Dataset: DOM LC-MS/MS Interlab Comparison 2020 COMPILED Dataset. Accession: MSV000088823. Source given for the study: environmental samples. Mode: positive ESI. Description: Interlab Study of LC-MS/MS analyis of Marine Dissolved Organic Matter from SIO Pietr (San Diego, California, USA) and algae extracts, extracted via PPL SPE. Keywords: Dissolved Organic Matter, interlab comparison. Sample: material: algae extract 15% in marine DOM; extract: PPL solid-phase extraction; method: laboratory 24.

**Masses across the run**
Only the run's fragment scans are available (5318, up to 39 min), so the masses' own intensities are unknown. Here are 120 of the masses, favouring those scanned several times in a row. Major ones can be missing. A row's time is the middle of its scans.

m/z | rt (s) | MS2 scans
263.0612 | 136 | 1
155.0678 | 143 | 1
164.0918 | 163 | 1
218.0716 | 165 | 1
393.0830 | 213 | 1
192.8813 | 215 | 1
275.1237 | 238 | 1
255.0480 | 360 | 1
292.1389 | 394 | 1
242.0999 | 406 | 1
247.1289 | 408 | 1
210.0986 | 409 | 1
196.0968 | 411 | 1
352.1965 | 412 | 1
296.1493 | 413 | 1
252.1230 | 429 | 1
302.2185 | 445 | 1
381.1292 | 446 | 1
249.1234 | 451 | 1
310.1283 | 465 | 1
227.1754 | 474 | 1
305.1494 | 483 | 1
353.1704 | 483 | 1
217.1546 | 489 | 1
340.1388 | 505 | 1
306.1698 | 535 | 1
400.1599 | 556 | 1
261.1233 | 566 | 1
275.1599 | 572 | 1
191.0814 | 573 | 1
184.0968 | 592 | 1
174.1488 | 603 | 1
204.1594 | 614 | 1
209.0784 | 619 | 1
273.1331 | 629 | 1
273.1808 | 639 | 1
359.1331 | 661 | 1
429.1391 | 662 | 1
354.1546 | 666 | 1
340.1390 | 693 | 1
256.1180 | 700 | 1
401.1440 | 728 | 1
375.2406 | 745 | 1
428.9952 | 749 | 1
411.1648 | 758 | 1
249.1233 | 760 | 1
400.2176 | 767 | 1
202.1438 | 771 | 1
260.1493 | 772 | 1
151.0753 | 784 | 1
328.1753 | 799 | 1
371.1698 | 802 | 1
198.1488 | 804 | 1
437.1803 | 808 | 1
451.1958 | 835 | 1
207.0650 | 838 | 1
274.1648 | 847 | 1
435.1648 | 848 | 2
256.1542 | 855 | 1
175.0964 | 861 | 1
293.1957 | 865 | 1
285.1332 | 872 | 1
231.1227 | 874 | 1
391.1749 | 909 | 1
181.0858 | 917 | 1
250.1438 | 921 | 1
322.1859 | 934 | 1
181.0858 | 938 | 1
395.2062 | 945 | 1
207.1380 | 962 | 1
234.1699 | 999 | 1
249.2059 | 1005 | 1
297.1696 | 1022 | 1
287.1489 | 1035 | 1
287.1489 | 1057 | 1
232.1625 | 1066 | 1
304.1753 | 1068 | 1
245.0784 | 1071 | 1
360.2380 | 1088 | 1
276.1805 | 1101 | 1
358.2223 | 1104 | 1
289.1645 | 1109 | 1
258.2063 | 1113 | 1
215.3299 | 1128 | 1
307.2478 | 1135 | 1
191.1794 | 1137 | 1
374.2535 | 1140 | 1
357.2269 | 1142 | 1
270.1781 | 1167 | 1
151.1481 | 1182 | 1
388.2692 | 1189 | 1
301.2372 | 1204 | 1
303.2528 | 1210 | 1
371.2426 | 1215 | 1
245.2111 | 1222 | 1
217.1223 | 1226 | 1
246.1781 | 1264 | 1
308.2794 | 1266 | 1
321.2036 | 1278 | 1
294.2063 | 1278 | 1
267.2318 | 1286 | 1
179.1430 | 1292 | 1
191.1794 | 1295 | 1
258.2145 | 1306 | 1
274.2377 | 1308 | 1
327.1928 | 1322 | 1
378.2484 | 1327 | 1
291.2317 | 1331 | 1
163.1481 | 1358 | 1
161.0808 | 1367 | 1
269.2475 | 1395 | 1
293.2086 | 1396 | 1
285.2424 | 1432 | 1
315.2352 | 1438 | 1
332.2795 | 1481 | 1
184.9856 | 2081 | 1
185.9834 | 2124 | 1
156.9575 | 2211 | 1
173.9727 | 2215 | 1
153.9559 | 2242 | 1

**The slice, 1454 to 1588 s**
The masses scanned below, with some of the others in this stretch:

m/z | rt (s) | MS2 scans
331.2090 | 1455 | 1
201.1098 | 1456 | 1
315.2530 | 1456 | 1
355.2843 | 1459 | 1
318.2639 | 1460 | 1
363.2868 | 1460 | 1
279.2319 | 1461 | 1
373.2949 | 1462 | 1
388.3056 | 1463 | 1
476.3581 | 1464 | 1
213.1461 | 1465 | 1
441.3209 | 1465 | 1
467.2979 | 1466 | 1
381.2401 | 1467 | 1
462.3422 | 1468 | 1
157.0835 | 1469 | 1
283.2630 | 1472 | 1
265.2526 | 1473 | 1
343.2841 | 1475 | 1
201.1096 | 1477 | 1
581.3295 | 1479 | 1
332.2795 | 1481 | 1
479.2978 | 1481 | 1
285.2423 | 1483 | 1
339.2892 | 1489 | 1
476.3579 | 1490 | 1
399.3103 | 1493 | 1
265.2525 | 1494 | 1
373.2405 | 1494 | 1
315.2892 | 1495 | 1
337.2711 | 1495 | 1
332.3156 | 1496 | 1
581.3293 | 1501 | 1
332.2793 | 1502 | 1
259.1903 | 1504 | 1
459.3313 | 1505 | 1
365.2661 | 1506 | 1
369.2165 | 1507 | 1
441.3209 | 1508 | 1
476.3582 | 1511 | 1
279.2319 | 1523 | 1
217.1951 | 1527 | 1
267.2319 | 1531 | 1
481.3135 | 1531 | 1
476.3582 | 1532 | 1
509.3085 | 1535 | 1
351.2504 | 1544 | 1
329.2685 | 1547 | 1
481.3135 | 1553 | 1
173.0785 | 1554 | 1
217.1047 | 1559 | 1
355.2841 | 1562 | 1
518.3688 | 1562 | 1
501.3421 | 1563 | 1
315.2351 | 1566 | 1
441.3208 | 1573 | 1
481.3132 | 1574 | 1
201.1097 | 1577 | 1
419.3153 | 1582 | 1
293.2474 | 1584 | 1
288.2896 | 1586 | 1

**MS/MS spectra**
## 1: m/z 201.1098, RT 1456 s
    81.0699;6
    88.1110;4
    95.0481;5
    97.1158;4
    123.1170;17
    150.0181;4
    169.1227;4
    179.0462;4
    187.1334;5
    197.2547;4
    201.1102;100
Tentative composition C8H18NaO4+. This spectrum alone may not be enough to confirm it.

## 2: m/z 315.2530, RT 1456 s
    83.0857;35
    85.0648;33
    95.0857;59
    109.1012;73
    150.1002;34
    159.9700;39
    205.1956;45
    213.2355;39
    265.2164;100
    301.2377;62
Likely formula C18H34O4 ([M+H]+, ion C18H35O4+). (p = 0.78).
Peak assignments:
  301.2377 C17H33O4+ loss of CH2
  265.2164 C17H29O2+
  205.1956 C15H25+
  109.1012 C8H13+
  95.0857 C7H11+
  85.0648 C5H9O+
  83.0857 C6H11+

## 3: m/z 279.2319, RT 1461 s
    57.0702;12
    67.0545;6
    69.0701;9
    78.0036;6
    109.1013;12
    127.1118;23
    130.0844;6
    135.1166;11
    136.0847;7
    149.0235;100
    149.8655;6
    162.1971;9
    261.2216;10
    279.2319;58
Likely formula C18H30O2 ([M+H]+, ion C18H31O2+).

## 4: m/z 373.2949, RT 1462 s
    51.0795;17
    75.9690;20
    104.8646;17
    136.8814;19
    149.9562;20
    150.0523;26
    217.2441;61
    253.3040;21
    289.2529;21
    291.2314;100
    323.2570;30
Tentative composition C21H41O5+. This scan alone may not settle the call.

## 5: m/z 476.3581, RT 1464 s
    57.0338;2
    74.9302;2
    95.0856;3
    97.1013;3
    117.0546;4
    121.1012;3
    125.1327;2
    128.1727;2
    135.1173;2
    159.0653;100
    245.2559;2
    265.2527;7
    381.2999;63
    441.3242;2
Tentative composition C25H50NO7+.
Peak assignments:
  381.2999 C23H41O4+
  265.2527 C18H33O+
  159.0653 C7H11O4+

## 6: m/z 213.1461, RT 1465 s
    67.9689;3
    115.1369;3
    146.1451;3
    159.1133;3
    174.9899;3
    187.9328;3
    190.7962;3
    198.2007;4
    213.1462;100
Composition C10H22NaO3+; not identified further. Another ion of the same compound would help confirm this.

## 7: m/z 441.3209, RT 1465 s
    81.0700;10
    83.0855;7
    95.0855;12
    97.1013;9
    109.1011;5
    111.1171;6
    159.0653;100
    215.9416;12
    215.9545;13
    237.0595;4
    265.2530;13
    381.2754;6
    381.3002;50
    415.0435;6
Likely formula C25H44O6 ([M+H]+, ion C25H45O6+). (p = 0.89).
Peak assignments:
  381.3002 C23H41O4+ loss of C2H4O2
  265.2530 C18H33O+ loss of C7H12O5
  159.0653 C7H11O4+
  111.1171 C8H15+
  109.1011 C8H13+
  97.1013 C7H13+
  95.0855 C7H11+
  83.0855 C6H11+
  81.0700 C6H9+

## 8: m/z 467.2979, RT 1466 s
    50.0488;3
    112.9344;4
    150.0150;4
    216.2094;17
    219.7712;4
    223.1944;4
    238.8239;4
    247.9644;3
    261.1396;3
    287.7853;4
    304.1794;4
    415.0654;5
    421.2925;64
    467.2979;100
Tentative composition C24H44NaO7+. This scan alone may not settle the call. (p = 0.80).
Peak assignments:
  467.2979 C24H44NaO7+ precursor
  421.2925 C23H42NaO5+ loss of CH2O2

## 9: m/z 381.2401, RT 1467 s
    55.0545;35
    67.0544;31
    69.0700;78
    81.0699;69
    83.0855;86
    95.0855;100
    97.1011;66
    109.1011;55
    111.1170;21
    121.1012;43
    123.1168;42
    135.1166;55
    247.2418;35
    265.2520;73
Low-mass fragments fit 135.1166 C10H15+, 123.1168 C9H15+, 121.1012 C9H13+, 111.1170 C8H15+, 109.1011 C8H13+, 97.1011 C7H13+, 95.0855 C7H11+, 83.0855 C6H11+, 81.0699 C6H9+, 69.0700 C5H9+, 67.0544 C5H7+, 55.0545 C4H7+. Ranked ion formulas (unconfirmed): C23H34NaO3+ 0.15.

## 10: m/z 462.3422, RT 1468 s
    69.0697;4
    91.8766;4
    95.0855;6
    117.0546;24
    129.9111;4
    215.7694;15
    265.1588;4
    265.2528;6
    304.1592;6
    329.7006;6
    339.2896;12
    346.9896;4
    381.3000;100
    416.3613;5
Likely formula C24H44O7 ([M+NH4]+, ion C24H48NO7+). (p = 0.83).
Peak assignments:
  381.3000 C23H41O4+
  339.2896 C21H39O3+ loss of C3H9NO4
  265.2528 C18H33O+ loss of C6H15NO6
  117.0546 C5H9O3+
  95.0855 C7H11+

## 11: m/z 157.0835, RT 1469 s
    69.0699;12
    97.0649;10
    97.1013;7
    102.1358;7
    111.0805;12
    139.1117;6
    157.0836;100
Tentative composition C6H14NaO3+. This spectrum alone may not be enough to confirm it.

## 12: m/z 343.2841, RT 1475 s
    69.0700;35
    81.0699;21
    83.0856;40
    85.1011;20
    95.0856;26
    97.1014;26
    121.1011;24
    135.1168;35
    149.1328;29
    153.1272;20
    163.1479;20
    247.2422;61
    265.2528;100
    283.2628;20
Tentatively 9-acetyloxyoctadecanoic acid, CCCCCCCCCC(CCCCCCCC(=O)O)OC(C)=O or a related isomer (C20H38O4, [M+H]+). (p = 0.51). Class: Fatty Acyls.
Ranked candidates for C20H38O4 [M+H]+:
  9-acetyloxyoctadecanoic acid, CCCCCCCCCC(CCCCCCCC(=O)O)OC(C)=O: 9%
  12-acetyloxyoctadecanoic acid, CCCCCCC(CCCCCCCCCCC(=O)O)OC(C)=O: 7%
  8-acetyloxyoctadecanoic acid, CCCCCCCCCCC(CCCCCCC(=O)O)OC(C)=O: 5%
  10-acetyloxyoctadecanoic acid, CCCCCCCCC(CCCCCCCCC(=O)O)OC(C)=O: 3%
  other: 76%
Peak assignments:
  283.2628 C18H35O2+ loss of C2H4O2
  265.2528 C18H33O+ loss of C2H6O3
  247.2422 C18H31+
  163.1479 C12H19+
  153.1272 C10H17O+ loss of C10H22O3
  149.1328 C11H17+
  135.1168 C10H15+
  121.1011 C9H13+
  97.1014 C7H13+
  95.0856 C7H11+
  85.1011 C6H13+
  83.0856 C6H11+
  81.0699 C6H9+
  69.0700 C5H9+

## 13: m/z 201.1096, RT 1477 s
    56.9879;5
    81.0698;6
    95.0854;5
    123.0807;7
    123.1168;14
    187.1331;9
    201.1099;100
Tentative composition C8H18NaO4+.

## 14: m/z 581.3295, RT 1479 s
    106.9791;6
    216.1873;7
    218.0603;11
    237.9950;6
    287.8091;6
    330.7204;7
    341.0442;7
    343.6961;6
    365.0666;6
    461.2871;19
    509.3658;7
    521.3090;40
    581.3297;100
Likely formula C29H50O10 ([M+Na]+, ion C29H50NaO10+). This scan alone may not settle the call. (p = 0.93).
Peak assignments:
  581.3297 C29H50NaO10+ precursor
  521.3090 C27H46NaO8+ loss of C2H4O2
  461.2871 C25H42NaO6+ loss of C4H8O4
  237.9950 C6H6O10+•
  216.1873 C16H24+•

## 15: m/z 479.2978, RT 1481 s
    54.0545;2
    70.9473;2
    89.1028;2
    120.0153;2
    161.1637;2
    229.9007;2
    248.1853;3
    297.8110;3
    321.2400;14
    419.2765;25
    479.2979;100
Likely formula C25H44O7 ([M+Na]+, ion C25H44NaO7+). (p = 0.97).
Peak assignments:
  479.2979 C25H44NaO7+ precursor
  419.2765 C23H40NaO5+ loss of C2H4O2
  321.2400 C18H34NaO3+ loss of C7H10O4

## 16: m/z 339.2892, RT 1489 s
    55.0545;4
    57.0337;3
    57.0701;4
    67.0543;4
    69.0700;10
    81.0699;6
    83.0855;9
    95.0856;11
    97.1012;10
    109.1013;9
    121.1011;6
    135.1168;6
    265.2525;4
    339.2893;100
Likely formula C21H40O4 ([M+H-H2O]+, ion C21H39O3+). (p = 0.97).
Peak assignments:
  339.2893 C21H39O3+ precursor
  265.2525 C18H33O+ loss of C3H6O2
  135.1168 C10H15+
  121.1011 C9H13+
  109.1013 C8H13+
  97.1012 C7H13+
  95.0856 C7H11+
  83.0855 C6H11+
  81.0699 C6H9+
  69.0700 C5H9+
  67.0543 C5H7+
  57.0701 C4H9+
  57.0337 C3H5O+
  55.0545 C4H7+

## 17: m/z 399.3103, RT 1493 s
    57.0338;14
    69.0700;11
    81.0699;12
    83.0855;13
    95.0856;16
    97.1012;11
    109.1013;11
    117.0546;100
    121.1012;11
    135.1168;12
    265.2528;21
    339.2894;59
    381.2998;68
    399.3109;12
Tentative composition C23H43O5+.
Peak assignments:
  399.3109 C23H43O5+ precursor
  381.2998 C23H41O4+ loss of H2O
  339.2894 C21H39O3+ loss of C2H4O2
  265.2528 C18H33O+ loss of C5H10O4
  135.1168 C10H15+
  121.1012 C9H13+
  117.0546 C5H9O3+
  109.1013 C8H13+
  97.1012 C7H13+
  95.0856 C7H11+
  83.0855 C6H11+
  81.0699 C6H9+
  69.0700 C5H9+
  57.0338 C3H5O+

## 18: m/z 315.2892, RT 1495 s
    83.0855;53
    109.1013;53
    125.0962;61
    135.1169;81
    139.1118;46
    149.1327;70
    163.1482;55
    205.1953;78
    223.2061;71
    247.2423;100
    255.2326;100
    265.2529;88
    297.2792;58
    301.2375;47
Likely formula C19H38O3 ([M+H]+, ion C19H39O3+). (p = 0.97). Class: Fatty Acyls.
Peak assignments:
  297.2792 C19H37O2+ loss of H2O
  265.2529 C18H33O+
  255.2326 C16H31O2+ loss of C3H8O
  247.2423 C18H31+
  163.1482 C12H19+
  149.1327 C11H17+
  139.1118 C9H15O+
  135.1169 C10H15+
  125.0962 C8H13O+
  109.1013 C8H13+
  83.0855 C6H11+

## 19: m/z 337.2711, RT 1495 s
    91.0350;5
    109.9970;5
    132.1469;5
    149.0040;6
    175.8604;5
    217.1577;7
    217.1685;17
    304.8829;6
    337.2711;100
Elutes with scan 18, and the two masses fit one molecule, C19H38O3, as [M+H]+ there and [M+Na]+ here. That would make the ion C19H38NaO3+.

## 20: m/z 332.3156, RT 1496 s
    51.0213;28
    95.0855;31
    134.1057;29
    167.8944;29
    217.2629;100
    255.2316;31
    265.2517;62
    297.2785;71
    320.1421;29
Tentative composition C19H42NO3+. Another ion of the same compound would help confirm this.

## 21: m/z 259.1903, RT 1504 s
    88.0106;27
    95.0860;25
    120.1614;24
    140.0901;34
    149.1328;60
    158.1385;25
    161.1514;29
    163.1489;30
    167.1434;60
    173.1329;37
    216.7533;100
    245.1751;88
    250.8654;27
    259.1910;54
Low-mass fragments fit 167.1434 C11H19O+, 95.0860 C7H11+.

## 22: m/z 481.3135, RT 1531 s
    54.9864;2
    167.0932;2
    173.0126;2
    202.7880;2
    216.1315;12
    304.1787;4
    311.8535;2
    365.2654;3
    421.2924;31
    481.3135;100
Likely formula C25H46O7 ([M+Na]+, ion C25H46NaO7+). Another ion of the same compound would help confirm this. (p = 0.93).
Peak assignments:
  481.3135 C25H46NaO7+ precursor
  421.2924 C23H42NaO5+ loss of C2H4O2
  365.2654 C20H38NaO4+ loss of C5H8O3

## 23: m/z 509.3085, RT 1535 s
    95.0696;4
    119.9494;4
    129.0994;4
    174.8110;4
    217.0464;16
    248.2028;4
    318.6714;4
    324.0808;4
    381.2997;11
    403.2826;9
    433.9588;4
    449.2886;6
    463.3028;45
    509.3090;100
Likely formula C26H46O8 ([M+Na]+, ion C26H46NaO8+). (p = 0.93).
Peak assignments:
  509.3090 C26H46NaO8+ precursor
  463.3028 C25H44NaO6+ loss of CH2O2
  449.2886 C24H42NaO6+ loss of C2H4O2
  403.2826 C23H40NaO4+ loss of C3H6O4
  381.2997 C23H41O4+ loss of C3H5NaO4

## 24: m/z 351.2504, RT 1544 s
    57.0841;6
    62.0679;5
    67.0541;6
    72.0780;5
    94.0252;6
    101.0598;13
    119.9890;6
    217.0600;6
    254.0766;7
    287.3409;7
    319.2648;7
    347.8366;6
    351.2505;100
Composition C19H36NaO4+; not identified further. Another ion of the same compound would help confirm this.

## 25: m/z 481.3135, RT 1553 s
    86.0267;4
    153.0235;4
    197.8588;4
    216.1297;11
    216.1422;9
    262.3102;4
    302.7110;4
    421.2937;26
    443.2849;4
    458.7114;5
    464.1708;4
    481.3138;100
Composition C25H46NaO7+; not identified further. Another ion of the same compound would help confirm this.

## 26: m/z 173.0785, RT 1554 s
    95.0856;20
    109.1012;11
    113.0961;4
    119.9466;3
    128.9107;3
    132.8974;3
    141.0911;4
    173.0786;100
Tentative composition C6H14NaO4+. This spectrum alone may not be enough to confirm it.

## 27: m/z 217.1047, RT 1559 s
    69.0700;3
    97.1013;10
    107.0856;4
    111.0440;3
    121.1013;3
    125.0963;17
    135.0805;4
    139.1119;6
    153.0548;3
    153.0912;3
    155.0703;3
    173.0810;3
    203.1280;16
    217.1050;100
Low-mass fragments fit 173.0810 C8H13O4+, 107.0856 C8H11+.

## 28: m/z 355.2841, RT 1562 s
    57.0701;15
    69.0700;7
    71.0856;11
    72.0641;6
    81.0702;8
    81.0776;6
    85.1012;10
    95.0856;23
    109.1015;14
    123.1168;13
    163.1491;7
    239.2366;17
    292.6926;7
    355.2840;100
Composition C21H39O4+; not identified further. (p = 1.00). Class: Glycerolipids.
Peak assignments:
  355.2840 C21H39O4+ precursor
  239.2366 C16H31O+ loss of C5H8O3
  163.1491 C12H19+ loss of C9H20O4
  123.1168 C9H15+
  109.1015 C8H13+
  95.0856 C7H11+
  85.1012 C6H13+
  81.0702 C6H9+
  71.0856 C5H11+
  69.0700 C5H9+
  57.0701 C4H9+

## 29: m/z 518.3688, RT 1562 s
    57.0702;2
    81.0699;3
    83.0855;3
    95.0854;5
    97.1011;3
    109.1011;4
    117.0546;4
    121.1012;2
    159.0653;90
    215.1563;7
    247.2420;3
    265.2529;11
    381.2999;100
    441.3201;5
Tentatively 2,3-diacetyloxypropyl 9-acetyloxyoctadecanoate, CCCCCCCCCC(CCCCCCCC(=O)OCC(COC(C)=O)OC(C)=O)OC(C)=O or a related isomer (C27H48O8, [M+NH4]+). (p = 0.52).
Peak assignments:
  441.3201 C25H45O6+ loss of C2H7NO2
  381.2999 C23H41O4+ loss of C4H11NO4
  265.2529 C18H33O+
  159.0653 C7H11O4+
  109.1011 C8H13+
  95.0854 C7H11+

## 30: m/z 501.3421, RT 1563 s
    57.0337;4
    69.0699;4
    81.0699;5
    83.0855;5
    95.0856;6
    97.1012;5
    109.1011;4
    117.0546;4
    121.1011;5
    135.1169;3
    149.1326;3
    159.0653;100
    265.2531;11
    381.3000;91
Elutes with scan 29, and the two masses fit one molecule, C27H48O8, as [M+NH4]+ there and [M+H]+ here. That would make the ion C27H49O8+.
Peak assignments:
  381.3000 C23H41O4+ loss of C4H8O4
  265.2531 C18H33O+
  159.0653 C7H11O4+
  121.1011 C9H13+
  97.1012 C7H13+
  95.0856 C7H11+
  83.0855 C6H11+
  81.0699 C6H9+
  57.0337 C3H5O+

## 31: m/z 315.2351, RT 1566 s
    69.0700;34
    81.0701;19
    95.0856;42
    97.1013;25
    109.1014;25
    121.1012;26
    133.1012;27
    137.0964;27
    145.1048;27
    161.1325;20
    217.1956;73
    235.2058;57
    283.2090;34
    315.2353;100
Precursor loses CH4O to 283.2090. Ranked ion formulas (unconfirmed): C18H35O2S+ 0.89. Assuming C18H35O2S+: fragment formulas: 283.2090 C17H31OS+, 235.2058 C16H27O+, 217.1956 C16H25+, 161.1325 C12H17+, 145.1048 C8H17S+, 137.0964 C9H13O+, 133.1012 C10H13+, 121.1012 C9H13+, 109.1014 C8H13+, 97.1013 C7H13+, 95.0856 C7H11+, 81.0701 C6H9+, 69.0700 C5H9+.

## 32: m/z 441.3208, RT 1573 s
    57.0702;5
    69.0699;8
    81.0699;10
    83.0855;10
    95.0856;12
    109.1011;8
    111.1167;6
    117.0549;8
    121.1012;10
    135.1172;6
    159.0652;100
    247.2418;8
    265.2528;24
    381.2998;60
Likely formula C25H44O6 ([M+H]+, ion C25H45O6+). (p = 0.95).
Peak assignments:
  381.2998 C23H41O4+ loss of C2H4O2
  265.2528 C18H33O+ loss of C7H12O5
  247.2418 C18H31+ loss of C7H14O6
  159.0652 C7H11O4+
  135.1172 C10H15+
  121.1012 C9H13+
  117.0549 C5H9O3+
  111.1167 C8H15+
  109.1011 C8H13+
  95.0856 C7H11+
  83.0855 C6H11+
  81.0699 C6H9+
  69.0699 C5H9+
  57.0702 C4H9+

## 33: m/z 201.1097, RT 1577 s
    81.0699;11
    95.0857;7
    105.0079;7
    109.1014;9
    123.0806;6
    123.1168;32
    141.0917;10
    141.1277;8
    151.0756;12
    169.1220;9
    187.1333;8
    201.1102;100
Tentative composition C8H18NaO4+. This spectrum alone may not be enough to confirm it.

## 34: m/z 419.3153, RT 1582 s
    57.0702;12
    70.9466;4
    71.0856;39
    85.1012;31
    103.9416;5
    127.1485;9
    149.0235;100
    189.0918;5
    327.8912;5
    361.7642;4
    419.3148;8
Ranked ion formulas (unconfirmed): C26H43O4+ 0.90. Assuming C26H43O4+: fragment formulas: 189.0918 C12H13O2+, 149.0235 C8H5O3+, 127.1485 C9H19+, 85.1012 C6H13+, 71.0856 C5H11+, 57.0702 C4H9+.

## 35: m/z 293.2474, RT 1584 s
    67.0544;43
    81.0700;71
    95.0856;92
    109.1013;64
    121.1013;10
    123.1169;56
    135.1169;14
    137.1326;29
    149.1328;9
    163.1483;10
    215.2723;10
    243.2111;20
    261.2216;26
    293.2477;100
A weak lead: FA 18:3 methyl ester, C19H32O2, [M+H]+. (p = 0.53).
Peak assignments:
  293.2477 C19H33O2+ precursor
  261.2216 C18H29O+ loss of CH4O
  243.2111 C18H27+
  163.1483 C12H19+ loss of C7H14O2
  149.1328 C11H17+ loss of C8H16O2
  137.1326 C10H17+ loss of C9H16O2
  135.1169 C10H15+ loss of C9H18O2
  123.1169 C9H15+ loss of C10H18O2
  121.1013 C9H13+ loss of C10H20O2
  109.1013 C8H13+ loss of C11H20O2
  95.0856 C7H11+ loss of C12H22O2
  81.0700 C6H9+
  67.0544 C5H7+

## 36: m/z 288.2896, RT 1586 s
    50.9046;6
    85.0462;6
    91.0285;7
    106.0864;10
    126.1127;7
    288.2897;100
Composition C17H38NO2+; not identified further.

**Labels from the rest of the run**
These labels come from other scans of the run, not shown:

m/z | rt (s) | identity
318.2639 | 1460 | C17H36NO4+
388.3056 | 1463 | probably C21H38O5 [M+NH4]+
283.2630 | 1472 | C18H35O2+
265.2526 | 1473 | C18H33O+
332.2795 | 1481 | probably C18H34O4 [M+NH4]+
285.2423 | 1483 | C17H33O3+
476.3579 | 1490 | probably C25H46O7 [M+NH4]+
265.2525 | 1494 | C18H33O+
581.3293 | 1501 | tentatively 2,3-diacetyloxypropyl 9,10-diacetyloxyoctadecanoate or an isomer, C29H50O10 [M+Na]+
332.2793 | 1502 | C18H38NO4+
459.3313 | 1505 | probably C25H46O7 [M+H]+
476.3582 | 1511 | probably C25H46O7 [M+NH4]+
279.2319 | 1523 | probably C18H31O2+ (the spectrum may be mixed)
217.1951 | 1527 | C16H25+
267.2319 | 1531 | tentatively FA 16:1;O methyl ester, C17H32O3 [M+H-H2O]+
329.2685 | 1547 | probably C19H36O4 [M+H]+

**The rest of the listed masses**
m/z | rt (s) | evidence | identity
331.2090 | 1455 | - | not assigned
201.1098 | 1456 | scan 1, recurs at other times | tentatively C8H18NaO4+ (perhaps background, or a peak's tail)
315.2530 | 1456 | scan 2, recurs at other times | probably C18H34O4 [M+H]+ (perhaps background, or a peak's tail)
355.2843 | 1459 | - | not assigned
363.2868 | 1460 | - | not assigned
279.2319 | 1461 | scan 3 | probably C18H30O2 [M+H]+
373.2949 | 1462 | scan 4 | tentatively C21H41O5+
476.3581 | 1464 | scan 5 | tentatively C25H50NO7+
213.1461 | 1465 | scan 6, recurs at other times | probably C10H22NaO3+ (perhaps background, or a peak's tail)
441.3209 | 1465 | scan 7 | probably C25H44O6 [M+H]+
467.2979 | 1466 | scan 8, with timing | probably [M+Na]+ of the molecule that gives 462.3422 (C24H44O7)
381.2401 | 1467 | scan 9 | not assigned
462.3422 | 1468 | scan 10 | probably C24H44O7 [M+NH4]+
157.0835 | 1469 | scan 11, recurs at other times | tentatively C6H14NaO3+ (perhaps background, or a peak's tail)
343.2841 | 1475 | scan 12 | tentatively 9-acetyloxyoctadecanoic acid or an isomer, C20H38O4 [M+H]+
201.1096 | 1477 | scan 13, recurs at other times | tentatively C8H18NaO4+ (perhaps background, or a peak's tail)
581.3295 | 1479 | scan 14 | probably C29H50O10 [M+Na]+
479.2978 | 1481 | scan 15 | probably C25H44O7 [M+Na]+
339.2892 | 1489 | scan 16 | probably C21H40O4 [M+H-H2O]+
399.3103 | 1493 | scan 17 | tentatively C23H43O5+
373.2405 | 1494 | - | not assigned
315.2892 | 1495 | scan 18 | probably C19H38O3 [M+H]+
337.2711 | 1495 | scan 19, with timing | probably [M+Na]+ of the molecule that gives 315.2892 (C19H38O3)
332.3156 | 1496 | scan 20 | tentatively C19H42NO3+
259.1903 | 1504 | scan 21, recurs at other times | not assigned (perhaps background, or a peak's tail)
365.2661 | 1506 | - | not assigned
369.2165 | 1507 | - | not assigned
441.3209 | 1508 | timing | probably [M+H-H2O]+ of the molecule that gives 459.3313 (C25H46O7)
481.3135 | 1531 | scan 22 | probably C25H46O7 [M+Na]+
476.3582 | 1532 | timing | probably [M+NH4]+ of the molecule that gives 481.3135 (C25H46O7)
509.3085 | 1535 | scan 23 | probably C26H46O8 [M+Na]+
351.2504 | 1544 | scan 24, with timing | probably [M+Na]+ of the molecule that gives 329.2685 (C19H36O4)
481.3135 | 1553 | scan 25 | probably C25H46NaO7+
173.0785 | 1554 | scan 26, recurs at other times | tentatively C6H14NaO4+ (perhaps background, or a peak's tail)
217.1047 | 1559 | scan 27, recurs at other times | not assigned (perhaps background, or a peak's tail)
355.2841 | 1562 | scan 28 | C21H39O4+
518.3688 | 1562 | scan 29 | tentatively 2,3-diacetyloxypropyl 9-acetyloxyoctadecanoate or an isomer, C27H48O8 [M+NH4]+
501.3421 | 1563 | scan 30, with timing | probably [M+H]+ of the molecule that gives 518.3688 (C27H48O8)
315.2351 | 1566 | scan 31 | not assigned
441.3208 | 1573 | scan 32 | probably C25H44O6 [M+H]+
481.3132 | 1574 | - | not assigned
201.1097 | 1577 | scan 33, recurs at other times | tentatively C8H18NaO4+ (perhaps background, or a peak's tail)
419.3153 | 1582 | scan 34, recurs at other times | not assigned (perhaps background, or a peak's tail)
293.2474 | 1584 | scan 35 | tentatively FA 18:3 methyl ester, C19H32O2 [M+H]+
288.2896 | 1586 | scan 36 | probably C17H38NO2+

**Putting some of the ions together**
- At 1468 s, 2 masses probably come from one molecule, C24H44O7: 462.3422 [M+NH4]+ and 467.2979 [M+Na]+.
- At 1495 s, 2 masses probably come from one molecule, C19H38O3: 315.2892 [M+H]+ and 337.2711 [M+Na]+.
- At 1505 s, 2 masses probably come from one molecule, C25H46O7: 459.3313 [M+H]+ and 441.3209 [M+H-H2O]+.
- At 1531 s, 2 masses probably come from one molecule, C25H46O7: 481.3135 [M+Na]+ and 476.3582 [M+NH4]+.
- At 1547 s, 2 masses probably come from one molecule, C19H36O4: 329.2685 [M+H]+ and 351.2504 [M+Na]+.
- At 1562 s, 2 masses probably come from one molecule, tentatively 2,3-diacetyloxypropyl 9-acetyloxyoctadecanoate or an isomer (C27H48O8): 518.3688 [M+NH4]+ and 501.3421 [M+H]+.